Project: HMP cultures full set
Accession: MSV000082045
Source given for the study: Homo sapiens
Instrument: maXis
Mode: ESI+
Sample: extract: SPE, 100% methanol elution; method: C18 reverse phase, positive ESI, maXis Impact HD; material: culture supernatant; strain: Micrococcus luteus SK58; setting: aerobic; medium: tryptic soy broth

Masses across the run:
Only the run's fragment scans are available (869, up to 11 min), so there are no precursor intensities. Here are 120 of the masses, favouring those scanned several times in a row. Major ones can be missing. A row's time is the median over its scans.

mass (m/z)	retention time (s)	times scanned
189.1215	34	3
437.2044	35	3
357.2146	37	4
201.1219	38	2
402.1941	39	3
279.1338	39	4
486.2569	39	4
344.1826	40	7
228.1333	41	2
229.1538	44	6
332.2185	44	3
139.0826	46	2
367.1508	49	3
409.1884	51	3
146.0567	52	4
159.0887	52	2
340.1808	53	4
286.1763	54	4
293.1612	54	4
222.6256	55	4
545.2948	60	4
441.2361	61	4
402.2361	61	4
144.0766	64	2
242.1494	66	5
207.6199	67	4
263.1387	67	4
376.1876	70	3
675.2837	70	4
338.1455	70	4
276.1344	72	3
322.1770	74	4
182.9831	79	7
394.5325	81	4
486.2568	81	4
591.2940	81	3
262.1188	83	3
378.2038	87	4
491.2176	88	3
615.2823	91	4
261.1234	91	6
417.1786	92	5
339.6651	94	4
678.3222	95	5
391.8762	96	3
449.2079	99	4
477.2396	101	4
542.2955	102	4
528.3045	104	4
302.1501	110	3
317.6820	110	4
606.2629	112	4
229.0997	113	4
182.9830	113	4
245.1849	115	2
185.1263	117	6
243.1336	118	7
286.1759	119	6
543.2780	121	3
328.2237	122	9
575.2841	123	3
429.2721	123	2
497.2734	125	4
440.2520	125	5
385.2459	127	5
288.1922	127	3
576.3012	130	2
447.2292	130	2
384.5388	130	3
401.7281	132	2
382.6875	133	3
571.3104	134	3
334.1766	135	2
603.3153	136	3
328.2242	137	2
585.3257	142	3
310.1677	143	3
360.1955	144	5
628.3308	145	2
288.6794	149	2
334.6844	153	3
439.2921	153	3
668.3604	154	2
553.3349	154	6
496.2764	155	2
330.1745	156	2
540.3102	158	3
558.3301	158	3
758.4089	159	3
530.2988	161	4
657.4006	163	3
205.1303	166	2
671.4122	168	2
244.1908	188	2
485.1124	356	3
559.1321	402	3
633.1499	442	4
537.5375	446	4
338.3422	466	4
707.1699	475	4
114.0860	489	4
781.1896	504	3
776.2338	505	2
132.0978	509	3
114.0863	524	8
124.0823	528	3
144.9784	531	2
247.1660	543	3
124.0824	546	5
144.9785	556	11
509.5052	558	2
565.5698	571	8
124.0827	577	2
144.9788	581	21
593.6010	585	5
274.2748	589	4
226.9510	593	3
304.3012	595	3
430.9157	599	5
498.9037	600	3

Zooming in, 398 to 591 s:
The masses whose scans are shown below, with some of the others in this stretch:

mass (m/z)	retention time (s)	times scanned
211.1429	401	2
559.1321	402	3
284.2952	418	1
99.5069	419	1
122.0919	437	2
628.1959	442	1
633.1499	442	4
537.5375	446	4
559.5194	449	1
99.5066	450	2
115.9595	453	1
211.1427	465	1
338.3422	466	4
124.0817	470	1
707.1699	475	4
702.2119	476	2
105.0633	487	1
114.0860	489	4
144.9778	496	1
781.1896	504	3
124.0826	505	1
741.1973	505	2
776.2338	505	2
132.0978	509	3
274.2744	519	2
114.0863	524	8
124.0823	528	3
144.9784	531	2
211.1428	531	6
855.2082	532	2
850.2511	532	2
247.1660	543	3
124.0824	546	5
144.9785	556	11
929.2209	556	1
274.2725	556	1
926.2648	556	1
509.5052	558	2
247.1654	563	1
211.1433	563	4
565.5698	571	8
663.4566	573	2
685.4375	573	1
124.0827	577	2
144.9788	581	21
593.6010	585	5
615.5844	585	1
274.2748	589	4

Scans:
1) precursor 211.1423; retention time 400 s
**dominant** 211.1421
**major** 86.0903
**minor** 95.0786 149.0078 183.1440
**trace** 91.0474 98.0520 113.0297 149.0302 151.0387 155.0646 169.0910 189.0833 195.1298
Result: Composition C11H19N2O2+; not identified further. This scan alone may not settle the call.

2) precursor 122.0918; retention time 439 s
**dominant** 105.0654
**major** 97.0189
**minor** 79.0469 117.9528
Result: Composition C3H12N3O2+; not identified further. This scan alone may not settle the call.
Peaks:
  105.0654 = C3H9N2O2+ loss of NH3

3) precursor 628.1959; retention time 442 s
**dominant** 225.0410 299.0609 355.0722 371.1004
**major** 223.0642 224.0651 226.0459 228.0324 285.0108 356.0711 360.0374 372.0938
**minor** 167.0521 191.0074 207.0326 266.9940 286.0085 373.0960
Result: Reads as siloxane background ion. This scan alone may not settle the call.

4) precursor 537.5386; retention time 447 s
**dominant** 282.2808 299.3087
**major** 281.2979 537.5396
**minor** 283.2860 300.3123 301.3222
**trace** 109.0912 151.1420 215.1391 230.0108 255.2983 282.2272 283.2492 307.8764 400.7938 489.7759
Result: Composition C34H69N2O2+; not identified further. This scan alone may not settle the call.

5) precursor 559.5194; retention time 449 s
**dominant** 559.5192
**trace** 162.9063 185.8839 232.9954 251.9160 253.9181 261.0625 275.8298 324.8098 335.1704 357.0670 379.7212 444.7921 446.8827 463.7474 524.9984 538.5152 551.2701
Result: Best ion formula, uncertain: C34H68N2NaO2+. Another ion of the same compound would help confirm this.

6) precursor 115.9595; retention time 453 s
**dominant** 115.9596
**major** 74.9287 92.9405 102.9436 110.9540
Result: Reads as inorganic or metal-containing ion.

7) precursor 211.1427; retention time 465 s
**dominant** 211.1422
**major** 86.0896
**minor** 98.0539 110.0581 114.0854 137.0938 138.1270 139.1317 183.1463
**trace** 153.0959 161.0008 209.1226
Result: Composition C11H19N2O2+; not identified further. This scan alone may not settle the call.

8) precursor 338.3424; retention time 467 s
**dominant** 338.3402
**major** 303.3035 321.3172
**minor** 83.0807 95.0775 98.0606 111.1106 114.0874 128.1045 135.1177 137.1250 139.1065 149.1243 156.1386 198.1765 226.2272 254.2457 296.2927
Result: Best ion formula, uncertain: C22H44NO+.

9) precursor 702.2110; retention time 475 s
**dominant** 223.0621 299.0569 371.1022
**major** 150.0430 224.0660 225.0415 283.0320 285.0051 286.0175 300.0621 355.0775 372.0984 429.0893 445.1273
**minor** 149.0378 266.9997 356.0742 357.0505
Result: Reads as siloxane background ion. This scan alone may not settle the call.

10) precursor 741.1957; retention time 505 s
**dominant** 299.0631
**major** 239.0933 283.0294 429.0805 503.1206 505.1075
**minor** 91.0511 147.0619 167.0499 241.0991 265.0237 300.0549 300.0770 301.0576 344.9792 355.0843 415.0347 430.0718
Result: Reads as siloxane background ion. This scan alone may not settle the call.

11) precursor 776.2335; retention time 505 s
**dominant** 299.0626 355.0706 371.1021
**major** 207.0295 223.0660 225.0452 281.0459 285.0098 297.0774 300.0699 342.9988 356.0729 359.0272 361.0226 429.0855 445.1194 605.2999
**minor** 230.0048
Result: Reads as siloxane background ion. This scan alone may not settle the call.

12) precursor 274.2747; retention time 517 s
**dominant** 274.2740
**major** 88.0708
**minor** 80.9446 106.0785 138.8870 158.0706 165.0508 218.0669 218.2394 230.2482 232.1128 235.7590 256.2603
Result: Best ion formula, uncertain: C16H36NO2+.

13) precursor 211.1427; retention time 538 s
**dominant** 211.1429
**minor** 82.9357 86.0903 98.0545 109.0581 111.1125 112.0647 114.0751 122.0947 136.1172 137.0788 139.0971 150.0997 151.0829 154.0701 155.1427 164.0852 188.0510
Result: Best ion formula, uncertain: C11H19N2O2+. This scan alone may not settle the call.

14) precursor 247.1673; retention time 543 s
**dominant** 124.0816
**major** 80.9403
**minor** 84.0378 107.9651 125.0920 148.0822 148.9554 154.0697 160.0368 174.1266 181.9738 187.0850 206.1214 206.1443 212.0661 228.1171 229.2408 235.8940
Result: Best ion formula, uncertain: C12H19N6+. This scan alone may not settle the call. Some main peaks are unassigned, so the spectrum may be mixed.

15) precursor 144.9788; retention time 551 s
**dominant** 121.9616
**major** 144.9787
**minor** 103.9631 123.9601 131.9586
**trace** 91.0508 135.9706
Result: Reads as inorganic or metal-containing ion.

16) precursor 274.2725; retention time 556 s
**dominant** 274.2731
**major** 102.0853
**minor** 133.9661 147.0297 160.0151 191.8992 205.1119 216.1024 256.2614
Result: Best ion formula, uncertain: C16H36NO2+. This scan alone may not settle the call.

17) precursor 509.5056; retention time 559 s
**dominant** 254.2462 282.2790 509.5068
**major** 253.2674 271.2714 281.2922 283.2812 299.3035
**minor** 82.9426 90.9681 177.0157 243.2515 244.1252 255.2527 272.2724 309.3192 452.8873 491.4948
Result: Best ion formula, uncertain: C32H65N2O2+. This scan alone may not settle the call.
Peaks:
  509.5068 = C32H65N2O2+ (precursor)
  491.4948 = C32H63N2O+ loss of H2O
  299.3035 = C18H39N2O+
  282.2790 = C18H36NO+
  281.2922 = C18H37N2+
  254.2462 = C16H32NO+

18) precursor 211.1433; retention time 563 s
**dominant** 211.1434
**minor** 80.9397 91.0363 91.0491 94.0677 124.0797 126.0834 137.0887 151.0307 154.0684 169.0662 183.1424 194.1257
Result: Best ion formula, uncertain: C11H19N2O2+.

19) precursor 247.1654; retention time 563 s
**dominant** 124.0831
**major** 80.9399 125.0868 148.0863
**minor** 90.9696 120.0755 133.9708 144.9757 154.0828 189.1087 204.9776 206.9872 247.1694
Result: Best ion formula, uncertain: C12H19N6+. This scan alone may not settle the call. Some main peaks are unassigned, so the spectrum may be mixed.

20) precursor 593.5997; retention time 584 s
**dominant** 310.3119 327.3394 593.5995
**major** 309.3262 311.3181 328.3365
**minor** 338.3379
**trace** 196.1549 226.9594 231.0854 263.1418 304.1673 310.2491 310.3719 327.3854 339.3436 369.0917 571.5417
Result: [M+H]+ of C38H76N2O2; a weak lead is CCCCCCCCCCCCCCCCCC(=O)NCCNC(=O)CCCCCCCCCCCCCCCCC or something close to it. Likely class: Fatty Acyls. This scan alone may not settle the call.
Peaks:
  593.5995 = C38H77N2O2+ (precursor)
  310.3119 = C20H40NO+
  309.3262 = C20H41N2+

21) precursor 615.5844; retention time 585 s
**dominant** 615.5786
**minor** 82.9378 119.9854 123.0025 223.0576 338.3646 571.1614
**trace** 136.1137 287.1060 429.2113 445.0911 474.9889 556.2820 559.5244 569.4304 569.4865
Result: Elutes with scan 20, and together they fit one molecule, C38H76N2O2, as [M+H]+ there and [M+Na]+ here. So this ion is probably C38H76N2NaO2+.

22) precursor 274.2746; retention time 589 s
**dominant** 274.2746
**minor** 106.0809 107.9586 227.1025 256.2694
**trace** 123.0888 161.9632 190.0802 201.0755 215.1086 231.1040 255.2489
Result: Best ion formula, uncertain: C16H36NO2+.

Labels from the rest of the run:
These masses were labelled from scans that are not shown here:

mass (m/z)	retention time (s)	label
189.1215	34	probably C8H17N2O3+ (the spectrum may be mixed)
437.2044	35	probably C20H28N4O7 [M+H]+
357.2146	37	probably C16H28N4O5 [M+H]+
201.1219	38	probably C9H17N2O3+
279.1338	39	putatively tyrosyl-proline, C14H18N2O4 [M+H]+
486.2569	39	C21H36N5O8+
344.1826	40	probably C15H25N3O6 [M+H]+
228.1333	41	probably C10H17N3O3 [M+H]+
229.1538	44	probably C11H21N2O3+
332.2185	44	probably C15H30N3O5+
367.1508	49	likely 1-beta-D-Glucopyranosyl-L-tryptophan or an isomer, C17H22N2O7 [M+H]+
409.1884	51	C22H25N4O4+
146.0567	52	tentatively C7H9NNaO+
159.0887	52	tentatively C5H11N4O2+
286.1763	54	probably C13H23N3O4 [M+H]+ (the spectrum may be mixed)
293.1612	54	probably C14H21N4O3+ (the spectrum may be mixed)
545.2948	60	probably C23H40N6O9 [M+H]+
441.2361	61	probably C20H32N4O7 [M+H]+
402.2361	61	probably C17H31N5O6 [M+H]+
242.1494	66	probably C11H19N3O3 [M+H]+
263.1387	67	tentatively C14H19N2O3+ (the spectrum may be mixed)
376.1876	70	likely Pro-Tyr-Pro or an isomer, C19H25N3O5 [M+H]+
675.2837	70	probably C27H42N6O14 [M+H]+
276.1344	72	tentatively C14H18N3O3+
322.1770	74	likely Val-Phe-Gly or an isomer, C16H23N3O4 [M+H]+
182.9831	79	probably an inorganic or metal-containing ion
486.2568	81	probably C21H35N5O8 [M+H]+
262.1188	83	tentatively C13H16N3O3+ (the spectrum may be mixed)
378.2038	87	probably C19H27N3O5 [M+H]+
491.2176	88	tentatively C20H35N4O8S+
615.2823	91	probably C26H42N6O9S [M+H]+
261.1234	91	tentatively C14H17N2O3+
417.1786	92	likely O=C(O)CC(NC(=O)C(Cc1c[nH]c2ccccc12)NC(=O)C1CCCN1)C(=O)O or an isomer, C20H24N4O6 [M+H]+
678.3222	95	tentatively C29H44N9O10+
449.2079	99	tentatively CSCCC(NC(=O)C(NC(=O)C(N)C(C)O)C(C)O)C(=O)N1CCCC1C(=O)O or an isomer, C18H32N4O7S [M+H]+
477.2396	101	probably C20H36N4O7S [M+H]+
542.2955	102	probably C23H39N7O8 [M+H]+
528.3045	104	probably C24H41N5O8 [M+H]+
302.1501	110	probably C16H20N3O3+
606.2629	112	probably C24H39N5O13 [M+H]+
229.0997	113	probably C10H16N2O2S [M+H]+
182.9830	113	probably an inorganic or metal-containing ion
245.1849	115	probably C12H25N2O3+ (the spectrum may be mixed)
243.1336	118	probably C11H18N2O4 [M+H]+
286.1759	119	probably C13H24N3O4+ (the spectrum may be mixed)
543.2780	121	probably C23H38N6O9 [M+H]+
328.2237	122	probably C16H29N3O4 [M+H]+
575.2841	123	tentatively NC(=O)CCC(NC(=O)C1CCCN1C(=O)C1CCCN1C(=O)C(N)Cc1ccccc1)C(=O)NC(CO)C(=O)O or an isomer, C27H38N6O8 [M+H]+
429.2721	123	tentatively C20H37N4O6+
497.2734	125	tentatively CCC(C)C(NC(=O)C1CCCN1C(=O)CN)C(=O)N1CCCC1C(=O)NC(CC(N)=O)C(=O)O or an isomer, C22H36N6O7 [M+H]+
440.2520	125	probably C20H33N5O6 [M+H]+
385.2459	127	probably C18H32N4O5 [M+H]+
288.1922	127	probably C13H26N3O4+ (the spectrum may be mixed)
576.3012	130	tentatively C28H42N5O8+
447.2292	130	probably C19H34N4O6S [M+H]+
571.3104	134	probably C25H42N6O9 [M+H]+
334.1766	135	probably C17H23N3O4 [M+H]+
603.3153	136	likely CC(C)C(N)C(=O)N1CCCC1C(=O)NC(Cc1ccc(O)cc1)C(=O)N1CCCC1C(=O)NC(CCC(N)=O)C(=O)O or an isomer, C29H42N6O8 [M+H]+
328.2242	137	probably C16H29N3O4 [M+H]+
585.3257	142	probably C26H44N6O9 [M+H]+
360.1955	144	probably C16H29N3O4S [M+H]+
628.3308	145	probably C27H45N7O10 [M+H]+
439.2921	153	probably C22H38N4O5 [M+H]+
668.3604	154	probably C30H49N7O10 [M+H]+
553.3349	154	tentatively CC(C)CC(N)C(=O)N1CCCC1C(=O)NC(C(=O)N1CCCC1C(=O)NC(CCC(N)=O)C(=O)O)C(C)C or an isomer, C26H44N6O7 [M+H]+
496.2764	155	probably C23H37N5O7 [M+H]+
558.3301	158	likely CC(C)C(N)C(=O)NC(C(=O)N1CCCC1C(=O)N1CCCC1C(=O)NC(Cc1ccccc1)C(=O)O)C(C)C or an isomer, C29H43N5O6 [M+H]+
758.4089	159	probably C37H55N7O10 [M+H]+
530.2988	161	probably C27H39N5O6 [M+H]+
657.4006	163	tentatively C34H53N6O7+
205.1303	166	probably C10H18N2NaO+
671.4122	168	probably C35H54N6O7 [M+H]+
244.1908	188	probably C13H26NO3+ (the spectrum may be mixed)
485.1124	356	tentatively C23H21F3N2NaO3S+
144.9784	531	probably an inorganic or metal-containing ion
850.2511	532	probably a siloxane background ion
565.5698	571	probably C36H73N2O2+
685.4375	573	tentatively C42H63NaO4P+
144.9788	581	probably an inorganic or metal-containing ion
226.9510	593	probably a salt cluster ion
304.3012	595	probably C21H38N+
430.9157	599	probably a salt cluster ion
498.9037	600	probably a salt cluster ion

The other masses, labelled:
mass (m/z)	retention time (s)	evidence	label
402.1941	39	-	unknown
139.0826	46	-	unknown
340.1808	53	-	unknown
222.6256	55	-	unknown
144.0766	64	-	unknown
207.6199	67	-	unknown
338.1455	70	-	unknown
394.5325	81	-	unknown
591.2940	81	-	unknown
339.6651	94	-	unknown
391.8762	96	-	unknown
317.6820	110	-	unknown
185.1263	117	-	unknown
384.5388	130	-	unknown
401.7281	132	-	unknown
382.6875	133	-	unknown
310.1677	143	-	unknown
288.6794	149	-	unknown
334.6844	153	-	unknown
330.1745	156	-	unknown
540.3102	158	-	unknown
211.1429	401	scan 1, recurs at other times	probably C11H19N2O2+ (perhaps background, or a peak's tail)
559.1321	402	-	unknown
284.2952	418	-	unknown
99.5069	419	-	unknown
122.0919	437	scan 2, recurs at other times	probably C3H12N3O2+ (perhaps background, or a peak's tail)
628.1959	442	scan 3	probably a siloxane background ion
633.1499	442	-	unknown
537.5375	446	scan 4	probably C34H69N2O2+
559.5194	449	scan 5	tentatively C34H68N2NaO2+
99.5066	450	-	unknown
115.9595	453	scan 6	probably an inorganic or metal-containing ion
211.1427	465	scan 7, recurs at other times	probably C11H19N2O2+ (perhaps background, or a peak's tail)
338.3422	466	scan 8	tentatively C22H44NO+
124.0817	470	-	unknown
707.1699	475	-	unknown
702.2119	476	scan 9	probably a siloxane background ion
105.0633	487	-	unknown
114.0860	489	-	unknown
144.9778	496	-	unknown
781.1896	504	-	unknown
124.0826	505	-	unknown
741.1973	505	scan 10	probably a siloxane background ion
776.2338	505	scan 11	probably a siloxane background ion
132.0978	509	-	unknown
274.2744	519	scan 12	tentatively C16H36NO2+
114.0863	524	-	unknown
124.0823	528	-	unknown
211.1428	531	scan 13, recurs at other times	tentatively C11H19N2O2+ (perhaps background, or a peak's tail)
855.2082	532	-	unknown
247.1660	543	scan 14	tentatively C12H19N6+ (the spectrum may be mixed)
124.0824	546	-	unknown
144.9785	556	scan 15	probably an inorganic or metal-containing ion
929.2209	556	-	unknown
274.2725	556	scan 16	tentatively C16H36NO2+
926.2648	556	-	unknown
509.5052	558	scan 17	tentatively C32H65N2O2+
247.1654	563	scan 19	tentatively C12H19N6+ (the spectrum may be mixed)
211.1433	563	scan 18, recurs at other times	tentatively C11H19N2O2+ (perhaps background, or a peak's tail)
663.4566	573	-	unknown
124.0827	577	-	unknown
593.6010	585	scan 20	tentatively CCCCCCCCCCCCCCCCCC(=O)NCCNC(=O)CCCCCCCCCCCCCCCCC or an isomer, C38H76N2O2 [M+H]+, usually a lab contaminant
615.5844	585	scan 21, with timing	probably [M+Na]+ of the molecule that gives 593.6010 (C38H76N2O2), usually a lab contaminant
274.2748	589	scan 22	tentatively C16H36NO2+

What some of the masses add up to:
- At 585 s, 2 masses probably come from one molecule, tentatively CCCCCCCCCCCCCCCCCC(=O)NCCNC(=O)CCCCCCCCCCCCCCCCC or an isomer (C38H76N2O2), usually a lab contaminant: 593.6010 [M+H]+ and 615.5844 [M+Na]+.